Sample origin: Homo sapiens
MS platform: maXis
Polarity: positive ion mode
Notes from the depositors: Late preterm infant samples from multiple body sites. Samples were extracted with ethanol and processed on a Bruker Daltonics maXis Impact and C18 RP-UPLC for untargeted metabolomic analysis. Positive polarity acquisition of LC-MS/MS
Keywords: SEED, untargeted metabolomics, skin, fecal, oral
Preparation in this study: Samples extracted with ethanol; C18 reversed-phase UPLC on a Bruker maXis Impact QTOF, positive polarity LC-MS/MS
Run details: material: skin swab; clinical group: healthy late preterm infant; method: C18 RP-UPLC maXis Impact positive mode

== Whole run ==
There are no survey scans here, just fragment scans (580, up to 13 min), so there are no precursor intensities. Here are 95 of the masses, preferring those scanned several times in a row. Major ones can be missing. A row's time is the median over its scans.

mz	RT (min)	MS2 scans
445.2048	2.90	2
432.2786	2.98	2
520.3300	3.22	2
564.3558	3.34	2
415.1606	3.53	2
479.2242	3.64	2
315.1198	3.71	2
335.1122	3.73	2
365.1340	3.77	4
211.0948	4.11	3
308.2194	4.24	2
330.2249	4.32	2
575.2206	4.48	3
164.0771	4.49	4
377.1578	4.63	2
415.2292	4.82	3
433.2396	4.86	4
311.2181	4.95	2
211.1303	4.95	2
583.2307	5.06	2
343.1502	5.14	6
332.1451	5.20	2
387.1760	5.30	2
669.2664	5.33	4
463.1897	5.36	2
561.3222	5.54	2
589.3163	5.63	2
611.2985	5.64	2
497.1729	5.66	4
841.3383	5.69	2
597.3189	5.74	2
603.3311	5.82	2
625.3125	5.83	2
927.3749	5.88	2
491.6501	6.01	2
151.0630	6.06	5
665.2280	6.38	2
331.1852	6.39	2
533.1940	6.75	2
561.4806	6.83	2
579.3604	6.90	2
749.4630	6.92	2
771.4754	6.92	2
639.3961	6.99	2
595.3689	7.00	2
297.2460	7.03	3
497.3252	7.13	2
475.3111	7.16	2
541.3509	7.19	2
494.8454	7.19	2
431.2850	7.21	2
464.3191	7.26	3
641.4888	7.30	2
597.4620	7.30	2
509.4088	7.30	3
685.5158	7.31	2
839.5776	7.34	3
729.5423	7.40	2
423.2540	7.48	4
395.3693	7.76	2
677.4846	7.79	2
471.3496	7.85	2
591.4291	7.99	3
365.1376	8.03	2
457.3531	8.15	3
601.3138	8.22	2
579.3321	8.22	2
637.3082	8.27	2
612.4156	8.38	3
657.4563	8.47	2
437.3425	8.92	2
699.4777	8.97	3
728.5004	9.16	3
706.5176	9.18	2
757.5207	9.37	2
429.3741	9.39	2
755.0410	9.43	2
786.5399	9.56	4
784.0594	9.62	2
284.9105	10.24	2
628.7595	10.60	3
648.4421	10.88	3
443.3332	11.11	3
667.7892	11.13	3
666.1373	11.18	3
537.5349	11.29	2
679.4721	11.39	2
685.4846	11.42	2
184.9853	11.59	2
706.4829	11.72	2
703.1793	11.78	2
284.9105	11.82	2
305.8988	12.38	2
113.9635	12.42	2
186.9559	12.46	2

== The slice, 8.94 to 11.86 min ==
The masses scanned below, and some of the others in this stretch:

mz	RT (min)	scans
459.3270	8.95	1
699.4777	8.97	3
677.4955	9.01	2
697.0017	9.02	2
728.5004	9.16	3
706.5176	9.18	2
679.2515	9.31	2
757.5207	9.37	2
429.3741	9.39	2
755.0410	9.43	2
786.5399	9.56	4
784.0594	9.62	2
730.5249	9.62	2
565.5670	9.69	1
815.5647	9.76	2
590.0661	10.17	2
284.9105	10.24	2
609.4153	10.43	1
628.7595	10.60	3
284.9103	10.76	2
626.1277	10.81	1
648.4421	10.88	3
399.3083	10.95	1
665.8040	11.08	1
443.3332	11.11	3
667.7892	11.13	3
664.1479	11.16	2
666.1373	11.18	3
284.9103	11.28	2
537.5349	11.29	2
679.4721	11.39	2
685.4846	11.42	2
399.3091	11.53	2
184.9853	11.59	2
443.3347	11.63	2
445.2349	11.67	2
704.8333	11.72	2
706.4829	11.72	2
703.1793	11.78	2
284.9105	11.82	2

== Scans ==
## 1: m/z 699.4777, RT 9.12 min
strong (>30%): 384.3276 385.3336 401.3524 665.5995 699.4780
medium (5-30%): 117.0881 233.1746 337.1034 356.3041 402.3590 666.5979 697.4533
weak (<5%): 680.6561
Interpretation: A weak lead: PC 30:4, C38H68NO8P, [M+H]+. What was isolated is the M+1 isotope of that ion.

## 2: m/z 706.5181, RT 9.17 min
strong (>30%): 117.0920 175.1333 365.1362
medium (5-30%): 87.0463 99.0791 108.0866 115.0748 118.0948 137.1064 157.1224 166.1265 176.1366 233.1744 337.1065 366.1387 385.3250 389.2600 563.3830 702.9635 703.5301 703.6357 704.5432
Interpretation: Ion formula probably C41H73NO6P+. Another ion of the same compound would help confirm this.

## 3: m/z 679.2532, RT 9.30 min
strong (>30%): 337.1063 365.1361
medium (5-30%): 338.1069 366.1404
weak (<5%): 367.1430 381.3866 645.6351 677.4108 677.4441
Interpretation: Candidate ion formulas, none certain: C38H40NaO10+ 0.09. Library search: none.

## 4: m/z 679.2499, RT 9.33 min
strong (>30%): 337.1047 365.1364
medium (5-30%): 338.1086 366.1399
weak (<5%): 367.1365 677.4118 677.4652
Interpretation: Candidate ion formulas, none certain: C29H43O18+ 0.08. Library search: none.

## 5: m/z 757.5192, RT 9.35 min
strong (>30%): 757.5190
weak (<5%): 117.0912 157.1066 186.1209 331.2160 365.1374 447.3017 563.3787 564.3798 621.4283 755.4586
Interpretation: Ion formula probably C42H75N2NaO6P+. Another ion of the same compound would help confirm this.
Annotated peaks: 117.0912 C6H13O2+; 757.5190 C42H75N2NaO6P+ precursor

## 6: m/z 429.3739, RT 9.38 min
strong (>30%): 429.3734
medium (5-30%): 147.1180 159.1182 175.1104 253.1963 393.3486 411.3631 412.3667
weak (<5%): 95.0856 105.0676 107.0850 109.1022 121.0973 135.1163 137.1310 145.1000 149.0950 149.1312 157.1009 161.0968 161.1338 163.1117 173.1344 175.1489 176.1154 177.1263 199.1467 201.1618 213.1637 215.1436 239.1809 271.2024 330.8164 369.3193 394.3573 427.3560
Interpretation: [M+H]+ of C29H48O2; a weak lead is CCC(CCC(C)C1CCC2C3C(=O)C=C4CC(O)CCC4(C)C3CCC12C)C(C)C or something close to it. Class: Steroids and steroid derivatives.
Possible structures for C29H48O2 [M+H]+ (probability): CCC(CCC(C)C1CCC2C3C(=O)C=C4CC(O)CCC4(C)C3CCC12C)C(C)C, p=24%; 6alpha-hydroxystigmast-4-en-3-one, CCC(CCC(C)C1CCC2C3CC(O)C4=CC(=O)CCC4(C)C3CCC12C)C(C)C, p=10%; CCC(CCC(C)C1CCC2C3C(C=O)=C4CC(O)CCC4(C)C3CCC12C)C(C)C, p=5%; not listed, p=61%
Annotated peaks: 95.0856 C7H11+; 107.0850 C8H11+; 109.1022 C8H13+; 135.1163 C10H15+; 137.1310 C10H17+; 145.1000 C11H13+; 147.1180 C11H15+; 149.0950 C10H13O+; 149.1312 C11H17+; 157.1009 C12H13+; 159.1182 C12H15+; 161.0968 C11H13O+; 161.1338 C12H17+; 163.1117 C11H15O+; 173.1344 C13H17+; 175.1104 C12H15O+; 175.1489 C13H19+; 177.1263 C12H17O+; 199.1467 C15H19+; 201.1618 C15H21+; 213.1637 C16H21+; 215.1436 C15H19O+; 369.3193 C26H41O+ (loss of C3H8O); 393.3486 C29H45+ (loss of 2 H2O); 411.3631 C29H47O+ (loss of H2O); 429.3734 C29H49O2+ precursor

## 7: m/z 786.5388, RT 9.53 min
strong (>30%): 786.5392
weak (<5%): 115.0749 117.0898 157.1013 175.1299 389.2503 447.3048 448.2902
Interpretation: A weak lead: PC O-36:6, C44H78NO7P, [M+Na]+. Another ion of the same compound would help confirm this.
Annotated peaks: 115.0749 C6H11O2+; 117.0898 C6H13O2+; 157.1013 C12H13+; 786.5392 C44H78NNaO7P+ precursor

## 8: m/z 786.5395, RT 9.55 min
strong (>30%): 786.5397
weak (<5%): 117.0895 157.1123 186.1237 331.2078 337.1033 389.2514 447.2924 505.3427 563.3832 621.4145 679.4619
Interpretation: Likely the lipid PC O-36:6 (C44H78NO7P, [M+Na]+). Another ion of the same compound would help confirm this.
Annotated peaks: 117.0895 C6H13O2+; 186.1237 C11H17NNa+; 786.5397 C44H78NNaO7P+ precursor

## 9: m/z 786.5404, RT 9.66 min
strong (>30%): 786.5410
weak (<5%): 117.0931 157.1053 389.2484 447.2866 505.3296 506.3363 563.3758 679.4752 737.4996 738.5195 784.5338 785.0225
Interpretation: Ion formula probably C44H78NNaO7P+. Another ion of the same compound would help confirm this.
Annotated peaks: 117.0931 C6H13O2+; 738.5195 C43H74NNaO5P+ (loss of CH4O2); 786.5410 C44H78NNaO7P+ precursor

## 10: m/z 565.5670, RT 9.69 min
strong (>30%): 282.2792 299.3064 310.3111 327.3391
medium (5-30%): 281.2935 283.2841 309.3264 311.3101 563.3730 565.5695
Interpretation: Likely N-[2-(hexadecanoylamino)ethyl]octadecanamide, CCCCCCCCCCCCCCCCCC(=O)NCCNC(=O)CCCCCCCCCCCCCCC or a close isomer (C36H72N2O2, [M+H]+). Class: Fatty Acyls.
Annotated peaks: 281.2935 C18H37N2+; 282.2792 C18H36NO+; 299.3064 C18H39N2O+; 309.3264 C20H41N2+; 310.3111 C20H40NO+; 327.3391 C20H43N2O+; 565.5695 C36H73N2O2+ precursor

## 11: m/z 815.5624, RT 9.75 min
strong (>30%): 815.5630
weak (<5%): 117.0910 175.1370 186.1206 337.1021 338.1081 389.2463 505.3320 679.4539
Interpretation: Ion formula probably C46H81NaO8P+. Another ion of the same compound would help confirm this.
Annotated peaks: 117.0910 C6H13O2+; 815.5630 C46H81NaO8P+ precursor

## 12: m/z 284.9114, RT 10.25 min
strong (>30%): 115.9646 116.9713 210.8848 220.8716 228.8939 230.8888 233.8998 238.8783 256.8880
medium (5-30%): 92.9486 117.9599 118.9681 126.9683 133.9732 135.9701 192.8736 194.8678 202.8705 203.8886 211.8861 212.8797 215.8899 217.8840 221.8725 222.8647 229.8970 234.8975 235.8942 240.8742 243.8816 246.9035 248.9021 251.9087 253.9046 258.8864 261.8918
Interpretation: Likely inorganic or metal-containing ion.

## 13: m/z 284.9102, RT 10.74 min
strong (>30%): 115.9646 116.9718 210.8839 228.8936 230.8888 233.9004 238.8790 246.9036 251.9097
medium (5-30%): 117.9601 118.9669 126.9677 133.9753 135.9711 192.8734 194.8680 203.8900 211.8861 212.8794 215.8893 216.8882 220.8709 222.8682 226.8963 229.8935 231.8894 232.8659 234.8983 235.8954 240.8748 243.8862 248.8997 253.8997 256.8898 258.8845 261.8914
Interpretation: Likely inorganic or metal-containing ion.

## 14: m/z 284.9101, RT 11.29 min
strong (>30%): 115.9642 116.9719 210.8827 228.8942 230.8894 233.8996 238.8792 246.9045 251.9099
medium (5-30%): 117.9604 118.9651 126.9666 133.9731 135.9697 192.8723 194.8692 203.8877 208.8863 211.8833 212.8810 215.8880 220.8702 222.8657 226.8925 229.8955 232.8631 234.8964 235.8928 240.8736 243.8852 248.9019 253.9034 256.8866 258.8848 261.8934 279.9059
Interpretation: Likely inorganic or metal-containing ion.

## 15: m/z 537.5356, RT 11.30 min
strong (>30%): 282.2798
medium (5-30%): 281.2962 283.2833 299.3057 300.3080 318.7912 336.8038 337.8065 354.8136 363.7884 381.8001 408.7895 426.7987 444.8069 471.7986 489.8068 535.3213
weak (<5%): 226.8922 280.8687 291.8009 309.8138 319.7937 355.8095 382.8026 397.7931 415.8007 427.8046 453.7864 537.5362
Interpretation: [M+H]+ of C34H68N2O2; a weak lead is N-[2-(hexadecanoylamino)ethyl]hexadecanamide, CCCCCCCCCCCCCCCC(=O)NCCNC(=O)CCCCCCCCCCCCCCC or something close to it. Class: Fatty Acyls.
Annotated peaks: 281.2962 C18H37N2+; 282.2798 C18H36NO+; 299.3057 C18H39N2O+; 537.5362 C34H69N2O2+ precursor

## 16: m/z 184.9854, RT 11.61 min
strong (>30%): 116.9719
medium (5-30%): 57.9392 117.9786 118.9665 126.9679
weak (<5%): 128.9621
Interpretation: Likely inorganic or metal-containing ion.

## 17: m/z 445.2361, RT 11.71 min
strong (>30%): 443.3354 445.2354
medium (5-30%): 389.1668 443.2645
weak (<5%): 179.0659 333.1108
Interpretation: Ion formula probably C20H39NaO7P+. Another ion of the same compound would help confirm this. Much of the strong signal is not assigned to this ion.

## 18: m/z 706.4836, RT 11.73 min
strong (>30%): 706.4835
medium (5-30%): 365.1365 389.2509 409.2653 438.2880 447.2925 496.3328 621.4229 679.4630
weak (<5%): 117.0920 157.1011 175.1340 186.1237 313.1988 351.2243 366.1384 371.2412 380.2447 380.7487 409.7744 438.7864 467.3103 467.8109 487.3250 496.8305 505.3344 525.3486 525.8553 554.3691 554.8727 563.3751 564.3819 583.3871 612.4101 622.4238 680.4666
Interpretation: Candidate ion formulas, none certain: C40H69NO7P+ 0.17. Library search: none.

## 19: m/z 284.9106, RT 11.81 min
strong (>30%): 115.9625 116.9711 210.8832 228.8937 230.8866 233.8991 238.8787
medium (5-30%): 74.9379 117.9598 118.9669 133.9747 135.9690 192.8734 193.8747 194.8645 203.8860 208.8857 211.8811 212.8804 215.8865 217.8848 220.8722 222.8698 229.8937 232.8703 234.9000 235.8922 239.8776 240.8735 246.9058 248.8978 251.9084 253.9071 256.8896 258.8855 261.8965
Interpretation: Likely inorganic or metal-containing ion.

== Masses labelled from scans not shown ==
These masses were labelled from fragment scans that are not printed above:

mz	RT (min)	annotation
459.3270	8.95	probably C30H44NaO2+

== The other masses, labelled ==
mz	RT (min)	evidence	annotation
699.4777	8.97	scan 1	perhaps an isotope peak of C38H69NO8P+
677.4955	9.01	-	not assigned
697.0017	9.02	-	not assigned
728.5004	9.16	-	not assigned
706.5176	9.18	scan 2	tentatively C41H73NO6P+
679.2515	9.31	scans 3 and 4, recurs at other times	not assigned (perhaps background, or a peak's tail)
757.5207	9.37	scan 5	tentatively C42H75N2NaO6P+
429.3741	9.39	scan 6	tentatively CCC(CCC(C)C1CCC2C3C(=O)C=C4CC(O)CCC4(C)C3CCC12C)C(C)C or an isomer, C29H48O2 [M+H]+
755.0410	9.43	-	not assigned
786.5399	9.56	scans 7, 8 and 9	likely PC O-36:6, C44H78NO7P [M+Na]+
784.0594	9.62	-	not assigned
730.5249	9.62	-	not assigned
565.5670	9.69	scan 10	likely N-[2-(hexadecanoylamino)ethyl]octadecanamide or an isomer, C36H72N2O2 [M+H]+, usually a lab contaminant
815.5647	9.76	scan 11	tentatively C46H81NaO8P+
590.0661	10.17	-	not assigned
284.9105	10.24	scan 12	probably an inorganic or metal-containing ion
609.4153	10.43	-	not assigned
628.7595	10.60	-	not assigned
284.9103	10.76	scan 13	probably an inorganic or metal-containing ion
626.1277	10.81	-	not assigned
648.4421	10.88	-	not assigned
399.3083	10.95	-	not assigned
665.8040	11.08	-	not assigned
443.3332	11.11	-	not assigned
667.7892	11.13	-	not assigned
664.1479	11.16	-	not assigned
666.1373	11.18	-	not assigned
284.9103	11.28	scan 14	probably an inorganic or metal-containing ion
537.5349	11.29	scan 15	tentatively N-[2-(hexadecanoylamino)ethyl]hexadecanamide or an isomer, C34H68N2O2 [M+H]+, usually a lab contaminant
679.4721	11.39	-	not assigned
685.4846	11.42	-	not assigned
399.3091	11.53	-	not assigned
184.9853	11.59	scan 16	probably an inorganic or metal-containing ion
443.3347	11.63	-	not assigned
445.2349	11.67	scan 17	tentatively C20H39NaO7P+ (the spectrum may be mixed)
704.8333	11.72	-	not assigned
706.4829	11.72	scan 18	not assigned
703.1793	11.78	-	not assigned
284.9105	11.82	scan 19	probably an inorganic or metal-containing ion